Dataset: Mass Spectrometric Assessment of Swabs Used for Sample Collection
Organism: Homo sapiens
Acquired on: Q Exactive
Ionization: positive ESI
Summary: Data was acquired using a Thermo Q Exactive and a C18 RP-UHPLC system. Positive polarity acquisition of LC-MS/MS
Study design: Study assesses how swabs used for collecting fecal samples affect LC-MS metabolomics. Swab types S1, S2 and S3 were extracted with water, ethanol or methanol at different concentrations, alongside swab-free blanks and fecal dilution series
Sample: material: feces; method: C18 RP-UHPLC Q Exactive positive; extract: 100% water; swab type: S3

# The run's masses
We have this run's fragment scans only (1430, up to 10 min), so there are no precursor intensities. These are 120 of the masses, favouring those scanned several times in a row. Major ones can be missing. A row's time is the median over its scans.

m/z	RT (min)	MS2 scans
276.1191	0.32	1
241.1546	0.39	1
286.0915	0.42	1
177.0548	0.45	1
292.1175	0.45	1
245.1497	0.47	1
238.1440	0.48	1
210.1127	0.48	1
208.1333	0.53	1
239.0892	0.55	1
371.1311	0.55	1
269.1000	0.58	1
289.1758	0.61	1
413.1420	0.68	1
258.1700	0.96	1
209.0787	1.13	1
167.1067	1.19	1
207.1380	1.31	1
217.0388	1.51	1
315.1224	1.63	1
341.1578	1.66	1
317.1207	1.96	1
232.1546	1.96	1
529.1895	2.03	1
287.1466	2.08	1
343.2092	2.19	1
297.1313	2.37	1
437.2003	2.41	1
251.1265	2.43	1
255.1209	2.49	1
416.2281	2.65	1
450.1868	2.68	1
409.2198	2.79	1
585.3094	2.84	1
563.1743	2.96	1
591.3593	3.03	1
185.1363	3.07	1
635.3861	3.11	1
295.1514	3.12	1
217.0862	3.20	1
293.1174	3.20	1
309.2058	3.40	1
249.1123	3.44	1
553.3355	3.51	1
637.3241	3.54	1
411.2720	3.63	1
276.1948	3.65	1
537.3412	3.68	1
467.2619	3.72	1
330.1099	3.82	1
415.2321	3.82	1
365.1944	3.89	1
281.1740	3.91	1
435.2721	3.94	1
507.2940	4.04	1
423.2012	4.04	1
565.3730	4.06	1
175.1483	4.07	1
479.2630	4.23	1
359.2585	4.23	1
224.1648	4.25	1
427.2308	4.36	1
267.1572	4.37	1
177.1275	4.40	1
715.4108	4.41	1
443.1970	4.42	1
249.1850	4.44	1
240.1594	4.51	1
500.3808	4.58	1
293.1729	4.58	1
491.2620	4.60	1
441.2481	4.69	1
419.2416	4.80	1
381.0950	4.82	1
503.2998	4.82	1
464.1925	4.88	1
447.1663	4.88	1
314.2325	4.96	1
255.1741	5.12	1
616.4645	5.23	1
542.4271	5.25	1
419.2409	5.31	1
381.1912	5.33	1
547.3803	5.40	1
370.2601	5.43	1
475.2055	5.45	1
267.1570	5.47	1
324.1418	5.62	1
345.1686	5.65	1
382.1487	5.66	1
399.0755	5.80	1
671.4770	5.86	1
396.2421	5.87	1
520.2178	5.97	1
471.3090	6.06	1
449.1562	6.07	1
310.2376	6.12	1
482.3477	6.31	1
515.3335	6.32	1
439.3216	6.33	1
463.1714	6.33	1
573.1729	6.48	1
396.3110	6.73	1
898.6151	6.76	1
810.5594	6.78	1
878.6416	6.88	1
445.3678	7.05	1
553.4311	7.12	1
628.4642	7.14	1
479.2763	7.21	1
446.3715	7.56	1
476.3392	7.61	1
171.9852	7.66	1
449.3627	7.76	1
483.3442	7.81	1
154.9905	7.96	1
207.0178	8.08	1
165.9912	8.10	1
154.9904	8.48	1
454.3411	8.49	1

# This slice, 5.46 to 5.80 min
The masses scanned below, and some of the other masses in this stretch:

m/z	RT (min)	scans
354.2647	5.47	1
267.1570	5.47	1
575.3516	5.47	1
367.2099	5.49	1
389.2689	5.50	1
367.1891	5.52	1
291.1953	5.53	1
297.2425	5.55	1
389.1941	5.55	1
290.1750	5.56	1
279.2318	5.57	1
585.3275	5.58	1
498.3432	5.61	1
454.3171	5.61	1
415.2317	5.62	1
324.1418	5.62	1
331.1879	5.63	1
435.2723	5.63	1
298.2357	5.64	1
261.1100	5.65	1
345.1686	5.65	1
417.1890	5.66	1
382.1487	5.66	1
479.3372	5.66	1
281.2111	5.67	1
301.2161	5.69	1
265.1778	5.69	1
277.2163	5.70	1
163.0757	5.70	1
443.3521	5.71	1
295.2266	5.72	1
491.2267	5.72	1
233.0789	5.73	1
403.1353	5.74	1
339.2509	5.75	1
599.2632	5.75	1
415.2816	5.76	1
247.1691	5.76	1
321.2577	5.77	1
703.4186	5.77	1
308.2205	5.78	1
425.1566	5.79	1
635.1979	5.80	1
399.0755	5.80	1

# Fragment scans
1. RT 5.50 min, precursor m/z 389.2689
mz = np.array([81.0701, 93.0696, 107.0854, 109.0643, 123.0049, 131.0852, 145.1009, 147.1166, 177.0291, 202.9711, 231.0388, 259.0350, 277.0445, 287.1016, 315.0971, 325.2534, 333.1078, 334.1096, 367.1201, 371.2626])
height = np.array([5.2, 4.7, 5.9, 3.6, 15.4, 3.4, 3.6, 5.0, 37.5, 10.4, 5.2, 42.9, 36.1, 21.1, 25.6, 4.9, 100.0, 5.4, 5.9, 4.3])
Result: C24H37O4+; most likely C24H36O4 as [M+H]+. No structure assigned.

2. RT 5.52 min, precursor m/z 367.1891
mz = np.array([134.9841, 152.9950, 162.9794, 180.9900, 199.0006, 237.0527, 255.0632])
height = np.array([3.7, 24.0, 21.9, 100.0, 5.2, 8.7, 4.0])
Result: C16H32O7P+; most likely C16H31O7P as [M+H]+. No structure assigned. Likely class: Organic phosphonic acids and derivatives.
Possible structures for C16H31O7P [M+H]+ (probability): CCCCOC(=O)CC(C(=O)O)P(=O)(OCCCC)OCCCC (in silico) 7%; CCCCOC(=O)CC(C(=O)OCCCC)P(=O)(OCC)OCC (in silico) 5%; none of these 88%
Assigned peaks: 152.9950: C3H6O5P+; 162.9794: C4H4O5P+; 180.9900: C4H6O6P+; 199.0006: C4H8O7P+; 237.0527: C8H14O6P+; 255.0632: C8H16O7P+

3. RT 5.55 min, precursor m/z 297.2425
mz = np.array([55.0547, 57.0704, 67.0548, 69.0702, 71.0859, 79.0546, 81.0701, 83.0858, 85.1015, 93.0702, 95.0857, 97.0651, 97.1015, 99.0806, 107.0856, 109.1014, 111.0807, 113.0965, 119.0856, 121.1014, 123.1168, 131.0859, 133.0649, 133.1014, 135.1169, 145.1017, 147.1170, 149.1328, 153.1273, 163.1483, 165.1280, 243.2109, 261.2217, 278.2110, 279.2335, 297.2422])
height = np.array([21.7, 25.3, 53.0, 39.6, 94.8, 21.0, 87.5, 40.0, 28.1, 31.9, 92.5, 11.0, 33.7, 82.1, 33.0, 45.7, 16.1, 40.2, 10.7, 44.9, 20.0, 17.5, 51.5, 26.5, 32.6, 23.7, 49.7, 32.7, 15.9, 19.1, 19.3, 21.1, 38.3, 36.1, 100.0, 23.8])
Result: Ion formula C18H33O3+; adduct and structure open.
Assigned peaks: 55.0547: C4H7+; 57.0704: C4H9+; 67.0548: C5H7+; 69.0702: C5H9+; 71.0859: C5H11+; 79.0546: C6H7+; 81.0701: C6H9+; 83.0858: C6H11+; 85.1015: C6H13+; 93.0702: C7H9+; 95.0857: C7H11+; 97.0651: C6H9O+; 97.1015: C7H13+; 99.0806: C6H11O+; 107.0856: C8H11+; 109.1014: C8H13+; 111.0807: C7H11O+; 113.0965: C7H13O+; 119.0856: C9H11+; 121.1014: C9H13+; 123.1168: C9H15+; 131.0859: C10H11+; 133.0649: C9H9O+; 133.1014: C10H13+; 135.1169: C10H15+; 145.1017: C11H13+; 147.1170: C11H15+; 149.1328: C11H17+; 153.1273: C10H17O+; 163.1483: C12H19+; 165.1280: C11H17O+; 243.2109: C18H27+ (3 H2O lost); 261.2217: C18H29O+ (2 H2O lost); 279.2335: C18H31O2+ (H2O lost); 297.2422: precursor

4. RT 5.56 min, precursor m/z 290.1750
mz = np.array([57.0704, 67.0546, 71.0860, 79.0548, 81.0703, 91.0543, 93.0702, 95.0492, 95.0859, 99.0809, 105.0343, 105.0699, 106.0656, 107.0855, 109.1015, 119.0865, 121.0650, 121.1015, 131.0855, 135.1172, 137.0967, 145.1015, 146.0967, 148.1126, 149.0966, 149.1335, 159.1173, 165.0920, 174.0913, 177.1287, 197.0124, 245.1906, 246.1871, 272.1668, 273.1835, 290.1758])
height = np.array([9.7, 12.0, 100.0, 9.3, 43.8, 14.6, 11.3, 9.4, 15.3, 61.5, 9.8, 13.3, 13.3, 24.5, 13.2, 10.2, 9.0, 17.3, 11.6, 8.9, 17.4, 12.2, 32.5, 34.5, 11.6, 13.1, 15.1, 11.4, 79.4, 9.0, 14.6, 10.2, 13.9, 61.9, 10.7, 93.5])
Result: Ion formula C17H24NO3+; adduct and structure open.
Assigned peaks: 57.0704: C4H9+; 67.0546: C5H7+; 71.0860: C5H11+; 79.0548: C6H7+; 81.0703: C6H9+; 91.0543: C7H7+; 93.0702: C7H9+; 95.0492: C6H7O+; 95.0859: C7H11+; 99.0809: C6H11O+; 105.0343: C7H5O+; 105.0699: C8H9+; 106.0656: C7H8N+; 107.0855: C8H11+; 109.1015: C8H13+; 119.0865: C9H11+; 121.0650: C8H9O+; 121.1015: C9H13+; 131.0855: C10H11+; 135.1172: C10H15+; 137.0967: C9H13O+; 145.1015: C11H13+; 146.0967: C10H12N+; 148.1126: C10H14N+; 149.0966: C10H13O+; 149.1335: C11H17+; 159.1173: C12H15+; 165.0920: C10H13O2+; 174.0913: C11H12NO+; 177.1287: C12H17O+; 290.1758: precursor

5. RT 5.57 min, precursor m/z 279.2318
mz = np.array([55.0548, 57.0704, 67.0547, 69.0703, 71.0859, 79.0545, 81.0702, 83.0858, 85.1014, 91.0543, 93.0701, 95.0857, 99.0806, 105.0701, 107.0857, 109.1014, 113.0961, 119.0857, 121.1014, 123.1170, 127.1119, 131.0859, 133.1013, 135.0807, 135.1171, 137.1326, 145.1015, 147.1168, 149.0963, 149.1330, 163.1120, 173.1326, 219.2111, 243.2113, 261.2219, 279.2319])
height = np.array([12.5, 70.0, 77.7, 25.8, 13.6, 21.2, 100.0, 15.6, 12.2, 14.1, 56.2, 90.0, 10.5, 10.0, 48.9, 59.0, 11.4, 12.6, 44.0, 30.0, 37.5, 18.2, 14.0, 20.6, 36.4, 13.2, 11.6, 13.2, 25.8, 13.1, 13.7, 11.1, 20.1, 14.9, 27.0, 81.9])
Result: Ion formula C18H31O2+; adduct and structure open. Likely class: Fatty Acyls.
Assigned peaks: 55.0548: C4H7+; 57.0704: C4H9+; 67.0547: C5H7+; 69.0703: C5H9+; 71.0859: C5H11+; 79.0545: C6H7+; 81.0702: C6H9+; 83.0858: C6H11+; 85.1014: C6H13+; 91.0543: C7H7+; 93.0701: C7H9+; 95.0857: C7H11+; 99.0806: C6H11O+; 105.0701: C8H9+; 107.0857: C8H11+; 109.1014: C8H13+; 113.0961: C7H13O+; 119.0857: C9H11+; 121.1014: C9H13+; 123.1170: C9H15+; 127.1119: C8H15O+; 131.0859: C10H11+; 133.1013: C10H13+; 135.0807: C9H11O+; 135.1171: C10H15+; 137.1326: C10H17+; 145.1015: C11H13+; 147.1168: C11H15+; 149.0963: C10H13O+; 149.1330: C11H17+; 163.1120: C11H15O+; 219.2111: C16H27+ (C2H4O2 lost); 243.2113: C18H27+ (2 H2O lost); 261.2219: C18H29O+ (H2O lost); 279.2319: precursor

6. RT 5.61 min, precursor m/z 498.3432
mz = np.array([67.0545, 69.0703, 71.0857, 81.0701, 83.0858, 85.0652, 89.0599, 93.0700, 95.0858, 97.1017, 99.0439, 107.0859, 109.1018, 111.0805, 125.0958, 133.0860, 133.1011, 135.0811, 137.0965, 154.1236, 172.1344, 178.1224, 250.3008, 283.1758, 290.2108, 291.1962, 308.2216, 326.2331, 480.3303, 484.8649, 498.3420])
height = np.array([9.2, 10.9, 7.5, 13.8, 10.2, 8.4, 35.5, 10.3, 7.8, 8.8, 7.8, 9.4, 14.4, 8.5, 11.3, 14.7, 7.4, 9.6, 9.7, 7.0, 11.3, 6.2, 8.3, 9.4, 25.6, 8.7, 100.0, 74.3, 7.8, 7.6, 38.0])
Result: Ion formula C27H48NO7+; adduct and structure open.
Assigned peaks: 67.0545: C5H7+; 69.0703: C5H9+; 71.0857: C5H11+; 81.0701: C6H9+; 83.0858: C6H11+; 85.0652: C5H9O+; 93.0700: C7H9+; 95.0858: C7H11+; 97.1017: C7H13+; 99.0439: C5H7O2+; 107.0859: C8H11+; 109.1018: C8H13+; 111.0805: C7H11O+; 125.0958: C8H13O+; 133.1011: C10H13+; 135.0811: C9H11O+; 137.0965: C9H13O+; 154.1236: C9H16NO+; 172.1344: C9H18NO2+; 178.1224: C11H16NO+; 283.1758: C12H27O7+; 290.2108: C18H28NO2+; 291.1962: C18H27O3+; 308.2216: C18H30NO3+; 326.2331: C18H32NO4+; 498.3420: precursor

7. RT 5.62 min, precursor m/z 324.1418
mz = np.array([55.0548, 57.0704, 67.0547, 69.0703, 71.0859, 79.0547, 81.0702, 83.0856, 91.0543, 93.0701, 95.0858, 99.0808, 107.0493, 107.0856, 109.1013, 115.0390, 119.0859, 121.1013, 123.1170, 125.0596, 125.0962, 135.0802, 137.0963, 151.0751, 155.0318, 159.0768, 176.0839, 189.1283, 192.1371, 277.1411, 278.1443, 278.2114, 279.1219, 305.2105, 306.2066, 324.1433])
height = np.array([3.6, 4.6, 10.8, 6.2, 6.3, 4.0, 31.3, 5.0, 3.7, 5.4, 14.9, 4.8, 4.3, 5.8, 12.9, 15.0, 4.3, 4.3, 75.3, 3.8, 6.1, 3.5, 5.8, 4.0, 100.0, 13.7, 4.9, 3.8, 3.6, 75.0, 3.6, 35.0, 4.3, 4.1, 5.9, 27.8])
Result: C14H23NNaO6+; most likely C14H23NO6 as [M+Na]+. No structure assigned.
Assigned peaks: 57.0704: C4H9+; 67.0547: C5H7+; 69.0703: C5H9+; 71.0859: C5H11+; 81.0702: C6H9+; 83.0856: C6H11+; 93.0701: C7H9+; 95.0858: C7H11+; 99.0808: C6H11O+; 107.0493: C7H7O+; 107.0856: C8H11+; 109.1013: C8H13+; 115.0390: C5H7O3+; 119.0859: C9H11+; 121.1013: C9H13+; 123.1170: C9H15+; 125.0962: C8H13O+; 137.0963: C9H13O+; 155.0318: C5H8NaO4+; 279.1219: C13H20NaO5+ (CH3NO lost); 324.1433: precursor

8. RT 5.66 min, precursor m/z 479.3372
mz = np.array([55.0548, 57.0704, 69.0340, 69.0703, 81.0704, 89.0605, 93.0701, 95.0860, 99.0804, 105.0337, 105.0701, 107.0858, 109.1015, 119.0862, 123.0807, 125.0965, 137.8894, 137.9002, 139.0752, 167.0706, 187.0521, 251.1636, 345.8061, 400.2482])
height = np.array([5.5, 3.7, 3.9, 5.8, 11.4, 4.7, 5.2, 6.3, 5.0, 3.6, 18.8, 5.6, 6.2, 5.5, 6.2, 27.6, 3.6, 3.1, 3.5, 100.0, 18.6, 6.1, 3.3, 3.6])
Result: Ion formula probably C28H47O6+.
Assigned peaks: 55.0548: C4H7+; 69.0703: C5H9+; 81.0704: C6H9+; 93.0701: C7H9+; 95.0860: C7H11+; 99.0804: C6H11O+; 105.0701: C8H9+; 107.0858: C8H11+; 109.1015: C8H13+; 119.0862: C9H11+; 123.0807: C8H11O+; 125.0965: C8H13O+; 167.0706: C9H11O3+; 251.1636: C15H23O3+

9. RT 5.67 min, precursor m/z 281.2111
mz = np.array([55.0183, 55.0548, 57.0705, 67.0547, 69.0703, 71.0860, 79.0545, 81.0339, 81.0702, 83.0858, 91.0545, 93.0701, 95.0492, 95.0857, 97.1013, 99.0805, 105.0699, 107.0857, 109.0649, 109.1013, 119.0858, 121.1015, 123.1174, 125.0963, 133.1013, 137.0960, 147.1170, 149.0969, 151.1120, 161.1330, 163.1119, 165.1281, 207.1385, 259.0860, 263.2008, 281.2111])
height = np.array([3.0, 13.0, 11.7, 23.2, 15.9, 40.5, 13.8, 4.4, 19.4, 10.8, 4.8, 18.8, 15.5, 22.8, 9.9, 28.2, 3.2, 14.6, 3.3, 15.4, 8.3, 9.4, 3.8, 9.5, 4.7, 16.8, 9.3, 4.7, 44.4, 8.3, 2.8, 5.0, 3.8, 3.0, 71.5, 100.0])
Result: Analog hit: FA 18:3;O2 | [M+H-H2O]+ | delta -12.0000 | -C. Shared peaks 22, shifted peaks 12. Ion formula C17H29O3+. The scaffold is a hypothesis.
Assigned peaks: 55.0183: C3H3O+; 55.0548: C4H7+; 57.0705: C4H9+; 67.0547: C5H7+; 69.0703: C5H9+; 71.0860: C5H11+; 79.0545: C6H7+; 81.0339: C5H5O+; 81.0702: C6H9+; 83.0858: C6H11+; 91.0545: C7H7+; 93.0701: C7H9+; 95.0492: C6H7O+; 95.0857: C7H11+; 97.1013: C7H13+; 99.0805: C6H11O+; 105.0699: C8H9+; 107.0857: C8H11+; 109.0649: C7H9O+; 109.1013: C8H13+; 119.0858: C9H11+; 121.1015: C9H13+; 123.1174: C9H15+; 125.0963: C8H13O+; 133.1013: C10H13+; 137.0960: C9H13O+; 147.1170: C11H15+; 149.0969: C10H13O+; 151.1120: C10H15O+; 163.1119: C11H15O+; 165.1281: C11H17O+; 263.2008: C17H27O2+ (H2O lost); 281.2111: precursor

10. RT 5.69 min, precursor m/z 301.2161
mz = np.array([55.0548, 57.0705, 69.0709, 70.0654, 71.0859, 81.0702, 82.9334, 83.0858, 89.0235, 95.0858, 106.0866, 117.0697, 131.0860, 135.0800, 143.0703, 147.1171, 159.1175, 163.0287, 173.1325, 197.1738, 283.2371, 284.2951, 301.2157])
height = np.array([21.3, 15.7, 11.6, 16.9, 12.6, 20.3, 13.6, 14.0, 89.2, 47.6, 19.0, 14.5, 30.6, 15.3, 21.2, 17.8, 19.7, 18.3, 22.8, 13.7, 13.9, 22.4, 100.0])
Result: Small ions: 173.1325 C13H17+, 159.1175 C12H15+, 147.1171 C11H15+, 131.0860 C10H11+, 117.0697 C9H9+, 95.0858 C7H11+, 89.0235 C3H5O3+, 83.0858 C6H11+, 81.0702 C6H9+, 71.0859 C5H11+, 70.0654 C4H8N+, 57.0705 C4H9+, 55.0548 C4H7+. Commonly read as 70.0654 (proline immonium), though other structures fit.

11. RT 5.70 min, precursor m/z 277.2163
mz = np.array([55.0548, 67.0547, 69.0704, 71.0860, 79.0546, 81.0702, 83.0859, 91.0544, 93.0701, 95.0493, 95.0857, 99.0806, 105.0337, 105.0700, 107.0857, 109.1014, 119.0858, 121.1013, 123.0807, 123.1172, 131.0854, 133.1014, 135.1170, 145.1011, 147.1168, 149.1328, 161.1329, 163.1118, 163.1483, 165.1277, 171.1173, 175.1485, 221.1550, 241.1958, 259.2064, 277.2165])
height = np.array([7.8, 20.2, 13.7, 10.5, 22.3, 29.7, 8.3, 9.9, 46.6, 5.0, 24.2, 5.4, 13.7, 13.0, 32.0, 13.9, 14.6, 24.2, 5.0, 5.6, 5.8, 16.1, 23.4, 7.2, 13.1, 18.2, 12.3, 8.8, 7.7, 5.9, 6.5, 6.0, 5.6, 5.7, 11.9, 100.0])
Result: Ion formula C18H29O2+; adduct and structure open.
Assigned peaks: 55.0548: C4H7+; 67.0547: C5H7+; 69.0704: C5H9+; 71.0860: C5H11+; 79.0546: C6H7+; 81.0702: C6H9+; 83.0859: C6H11+; 91.0544: C7H7+; 93.0701: C7H9+; 95.0493: C6H7O+; 95.0857: C7H11+; 99.0806: C6H11O+; 105.0337: C7H5O+; 105.0700: C8H9+; 107.0857: C8H11+; 109.1014: C8H13+; 119.0858: C9H11+; 121.1013: C9H13+; 123.0807: C8H11O+; 123.1172: C9H15+; 131.0854: C10H11+; 133.1014: C10H13+; 135.1170: C10H15+; 145.1011: C11H13+; 147.1168: C11H15+; 149.1328: C11H17+; 161.1329: C12H17+; 163.1118: C11H15O+; 163.1483: C12H19+; 165.1277: C11H17O+; 175.1485: C13H19+; 221.1550: C14H21O2+ (C4H8 lost); 241.1958: C18H25+ (2 H2O lost); 259.2064: C18H27O+ (H2O lost); 277.2165: precursor

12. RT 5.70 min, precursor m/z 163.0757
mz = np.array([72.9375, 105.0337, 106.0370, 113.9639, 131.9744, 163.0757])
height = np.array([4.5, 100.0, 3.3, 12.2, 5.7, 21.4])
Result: Ion formula C10H11O2+; adduct and structure open.
Assigned peaks: 105.0337: C7H5O+ (C3H6O lost); 163.0757: precursor

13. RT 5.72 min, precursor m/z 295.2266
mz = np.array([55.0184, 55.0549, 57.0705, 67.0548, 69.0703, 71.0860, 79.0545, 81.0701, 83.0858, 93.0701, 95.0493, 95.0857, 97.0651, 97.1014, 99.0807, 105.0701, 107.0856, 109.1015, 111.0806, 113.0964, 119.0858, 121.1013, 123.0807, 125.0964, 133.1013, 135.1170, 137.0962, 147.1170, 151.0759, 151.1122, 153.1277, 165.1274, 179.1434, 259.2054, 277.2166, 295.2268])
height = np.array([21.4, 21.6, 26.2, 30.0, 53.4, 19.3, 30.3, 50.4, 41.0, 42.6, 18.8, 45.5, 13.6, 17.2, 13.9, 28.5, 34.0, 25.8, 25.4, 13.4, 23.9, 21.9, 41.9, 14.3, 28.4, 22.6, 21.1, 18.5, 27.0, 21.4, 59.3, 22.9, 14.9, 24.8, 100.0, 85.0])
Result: Ion formula C18H31O3+; adduct and structure open.
Assigned peaks: 55.0184: C3H3O+; 55.0549: C4H7+; 57.0705: C4H9+; 67.0548: C5H7+; 69.0703: C5H9+; 71.0860: C5H11+; 79.0545: C6H7+; 81.0701: C6H9+; 83.0858: C6H11+; 93.0701: C7H9+; 95.0493: C6H7O+; 95.0857: C7H11+; 97.0651: C6H9O+; 97.1014: C7H13+; 99.0807: C6H11O+; 105.0701: C8H9+; 107.0856: C8H11+; 109.1015: C8H13+; 111.0806: C7H11O+; 113.0964: C7H13O+; 119.0858: C9H11+; 121.1013: C9H13+; 123.0807: C8H11O+; 125.0964: C8H13O+; 133.1013: C10H13+; 135.1170: C10H15+; 137.0962: C9H13O+; 147.1170: C11H15+; 151.0759: C9H11O2+; 151.1122: C10H15O+; 153.1277: C10H17O+; 165.1274: C11H17O+; 179.1434: C12H19O+; 259.2054: C18H27O+ (2 H2O lost); 277.2166: C18H29O2+ (H2O lost); 295.2268: precursor

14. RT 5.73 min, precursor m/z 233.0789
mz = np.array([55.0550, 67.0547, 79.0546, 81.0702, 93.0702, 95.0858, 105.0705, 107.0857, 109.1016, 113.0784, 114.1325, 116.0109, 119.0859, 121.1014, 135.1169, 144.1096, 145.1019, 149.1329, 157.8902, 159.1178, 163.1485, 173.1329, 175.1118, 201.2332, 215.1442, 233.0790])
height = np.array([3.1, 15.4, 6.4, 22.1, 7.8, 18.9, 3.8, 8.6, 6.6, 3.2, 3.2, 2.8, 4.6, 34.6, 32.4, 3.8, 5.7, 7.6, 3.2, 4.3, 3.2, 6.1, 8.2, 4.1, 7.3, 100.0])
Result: C11H14NaO4+; most likely C11H14O4 as [M+Na]+. No structure assigned.
Assigned peaks: 55.0550: C4H7+; 67.0547: C5H7+; 79.0546: C6H7+; 81.0702: C6H9+; 93.0702: C7H9+; 95.0858: C7H11+; 105.0705: C8H9+; 107.0857: C8H11+; 109.1016: C8H13+; 119.0859: C9H11+; 121.1014: C9H13+; 233.0790: precursor

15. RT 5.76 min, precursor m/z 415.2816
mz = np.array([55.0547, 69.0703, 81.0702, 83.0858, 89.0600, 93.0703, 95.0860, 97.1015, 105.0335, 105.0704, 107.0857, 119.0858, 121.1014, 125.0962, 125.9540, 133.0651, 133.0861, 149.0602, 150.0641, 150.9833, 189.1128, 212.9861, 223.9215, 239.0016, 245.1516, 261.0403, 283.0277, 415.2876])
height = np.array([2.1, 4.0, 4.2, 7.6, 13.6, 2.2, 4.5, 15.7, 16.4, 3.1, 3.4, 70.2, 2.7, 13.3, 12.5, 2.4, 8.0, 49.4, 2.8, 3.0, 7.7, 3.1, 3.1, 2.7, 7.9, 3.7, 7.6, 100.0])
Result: Small ions: 133.0861 C6H13O3+, 125.0962 C8H13O+, 119.0858 C9H11+, 97.1015 C7H13+, 95.0860 C7H11+, 89.0600 C4H9O2+, 83.0858 C6H11+, 81.0702 C6H9+, 69.0703 C5H9+. Commonly read as 89.0600 (polyethylene glycol unit), though other structures fit.

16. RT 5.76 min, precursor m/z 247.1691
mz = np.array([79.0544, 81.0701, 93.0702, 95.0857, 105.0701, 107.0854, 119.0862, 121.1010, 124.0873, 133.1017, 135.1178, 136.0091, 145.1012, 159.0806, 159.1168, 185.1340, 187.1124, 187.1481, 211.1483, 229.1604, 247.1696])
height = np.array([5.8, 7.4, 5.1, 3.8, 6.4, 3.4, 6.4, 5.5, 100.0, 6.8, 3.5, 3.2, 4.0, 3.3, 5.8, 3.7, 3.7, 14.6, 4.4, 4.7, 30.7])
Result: Ion formula probably C16H23O2+.

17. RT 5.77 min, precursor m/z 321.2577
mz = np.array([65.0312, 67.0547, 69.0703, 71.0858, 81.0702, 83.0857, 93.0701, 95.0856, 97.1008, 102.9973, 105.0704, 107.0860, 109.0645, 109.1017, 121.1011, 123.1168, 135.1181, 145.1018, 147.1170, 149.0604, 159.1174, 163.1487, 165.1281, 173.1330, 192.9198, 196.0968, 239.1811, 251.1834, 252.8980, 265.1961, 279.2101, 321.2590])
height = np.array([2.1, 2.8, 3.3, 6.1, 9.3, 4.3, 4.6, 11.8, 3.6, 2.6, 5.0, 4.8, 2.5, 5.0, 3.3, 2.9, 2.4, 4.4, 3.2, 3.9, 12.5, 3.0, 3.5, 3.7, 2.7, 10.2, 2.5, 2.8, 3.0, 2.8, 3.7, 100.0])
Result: Ion formula probably C24H33+. The call may need more than this one scan.
Possible structures for C24H36O2 [M+H-2H2O]+ (probability): CC12CCC(O)CC1=CC(O)C1C2CCC2(C)C(C3=CCCC3)CCC12 20%; CC#CC(C)(O)C1CCC2C3CC=C4CC(O)CCC4(C)C3CCC21C 4%; CC12CCC(C3=CCCC3)CC1=CC(O)C1C2CCC2(C)C(O)CCC12 4%; none of these 72%
Assigned peaks: 67.0547: C5H7+; 69.0703: C5H9+; 71.0858: C5H11+; 81.0702: C6H9+; 83.0857: C6H11+; 93.0701: C7H9+; 95.0856: C7H11+; 97.1008: C7H13+; 105.0704: C8H9+; 107.0860: C8H11+; 109.1017: C8H13+; 121.1011: C9H13+; 123.1168: C9H15+; 145.1018: C11H13+; 147.1170: C11H15+; 159.1174: C12H15+; 163.1487: C12H19+; 173.1330: C13H17+; 265.1961: C20H25+ (C4H8 lost); 279.2101: C21H27+ (C3H6 lost); 321.2590: precursor

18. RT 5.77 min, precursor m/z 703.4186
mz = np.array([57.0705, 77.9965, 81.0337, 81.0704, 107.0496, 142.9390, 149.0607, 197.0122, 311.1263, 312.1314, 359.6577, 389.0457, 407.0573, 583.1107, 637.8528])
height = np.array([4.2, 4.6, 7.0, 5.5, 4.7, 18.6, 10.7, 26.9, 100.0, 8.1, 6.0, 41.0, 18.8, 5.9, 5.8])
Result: Small ions: 81.0704 C6H9+, 81.0337 C5H5O+.

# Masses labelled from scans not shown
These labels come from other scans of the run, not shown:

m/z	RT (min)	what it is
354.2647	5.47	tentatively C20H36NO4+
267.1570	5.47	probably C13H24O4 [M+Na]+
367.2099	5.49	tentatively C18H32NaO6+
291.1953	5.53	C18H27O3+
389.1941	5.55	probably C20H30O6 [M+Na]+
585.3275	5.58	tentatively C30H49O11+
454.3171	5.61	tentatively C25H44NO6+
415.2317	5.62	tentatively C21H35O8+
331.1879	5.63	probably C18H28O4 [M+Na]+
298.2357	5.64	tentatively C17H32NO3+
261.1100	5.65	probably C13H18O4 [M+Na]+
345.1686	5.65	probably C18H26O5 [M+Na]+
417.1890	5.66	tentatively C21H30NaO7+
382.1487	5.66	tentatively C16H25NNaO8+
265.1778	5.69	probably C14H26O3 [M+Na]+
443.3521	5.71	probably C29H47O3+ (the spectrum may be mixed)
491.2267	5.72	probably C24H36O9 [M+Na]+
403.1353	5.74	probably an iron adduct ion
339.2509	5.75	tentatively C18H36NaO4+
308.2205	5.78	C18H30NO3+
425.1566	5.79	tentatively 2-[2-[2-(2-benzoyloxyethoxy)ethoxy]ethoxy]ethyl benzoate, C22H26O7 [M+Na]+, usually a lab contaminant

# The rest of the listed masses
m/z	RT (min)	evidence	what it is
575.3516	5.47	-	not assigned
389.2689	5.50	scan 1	probably C24H36O4 [M+H]+
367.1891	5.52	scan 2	probably C16H31O7P [M+H]+
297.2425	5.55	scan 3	C18H33O3+
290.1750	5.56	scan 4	C17H24NO3+
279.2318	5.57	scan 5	C18H31O2+
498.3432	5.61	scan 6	C27H48NO7+
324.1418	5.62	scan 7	probably C14H23NO6 [M+Na]+
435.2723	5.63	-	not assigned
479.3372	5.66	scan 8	tentatively C28H47O6+
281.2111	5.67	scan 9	C17H29O3+
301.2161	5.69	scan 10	not assigned
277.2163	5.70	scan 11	C18H29O2+
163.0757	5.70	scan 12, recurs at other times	C10H11O2+ (perhaps background, or a peak's tail)
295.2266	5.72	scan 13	C18H31O3+
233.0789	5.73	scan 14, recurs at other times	probably C11H14O4 [M+Na]+ (perhaps background, or a peak's tail)
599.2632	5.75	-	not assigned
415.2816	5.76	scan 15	not assigned
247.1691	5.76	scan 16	tentatively C16H23O2+
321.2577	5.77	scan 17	tentatively C24H33+
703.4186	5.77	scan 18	not assigned
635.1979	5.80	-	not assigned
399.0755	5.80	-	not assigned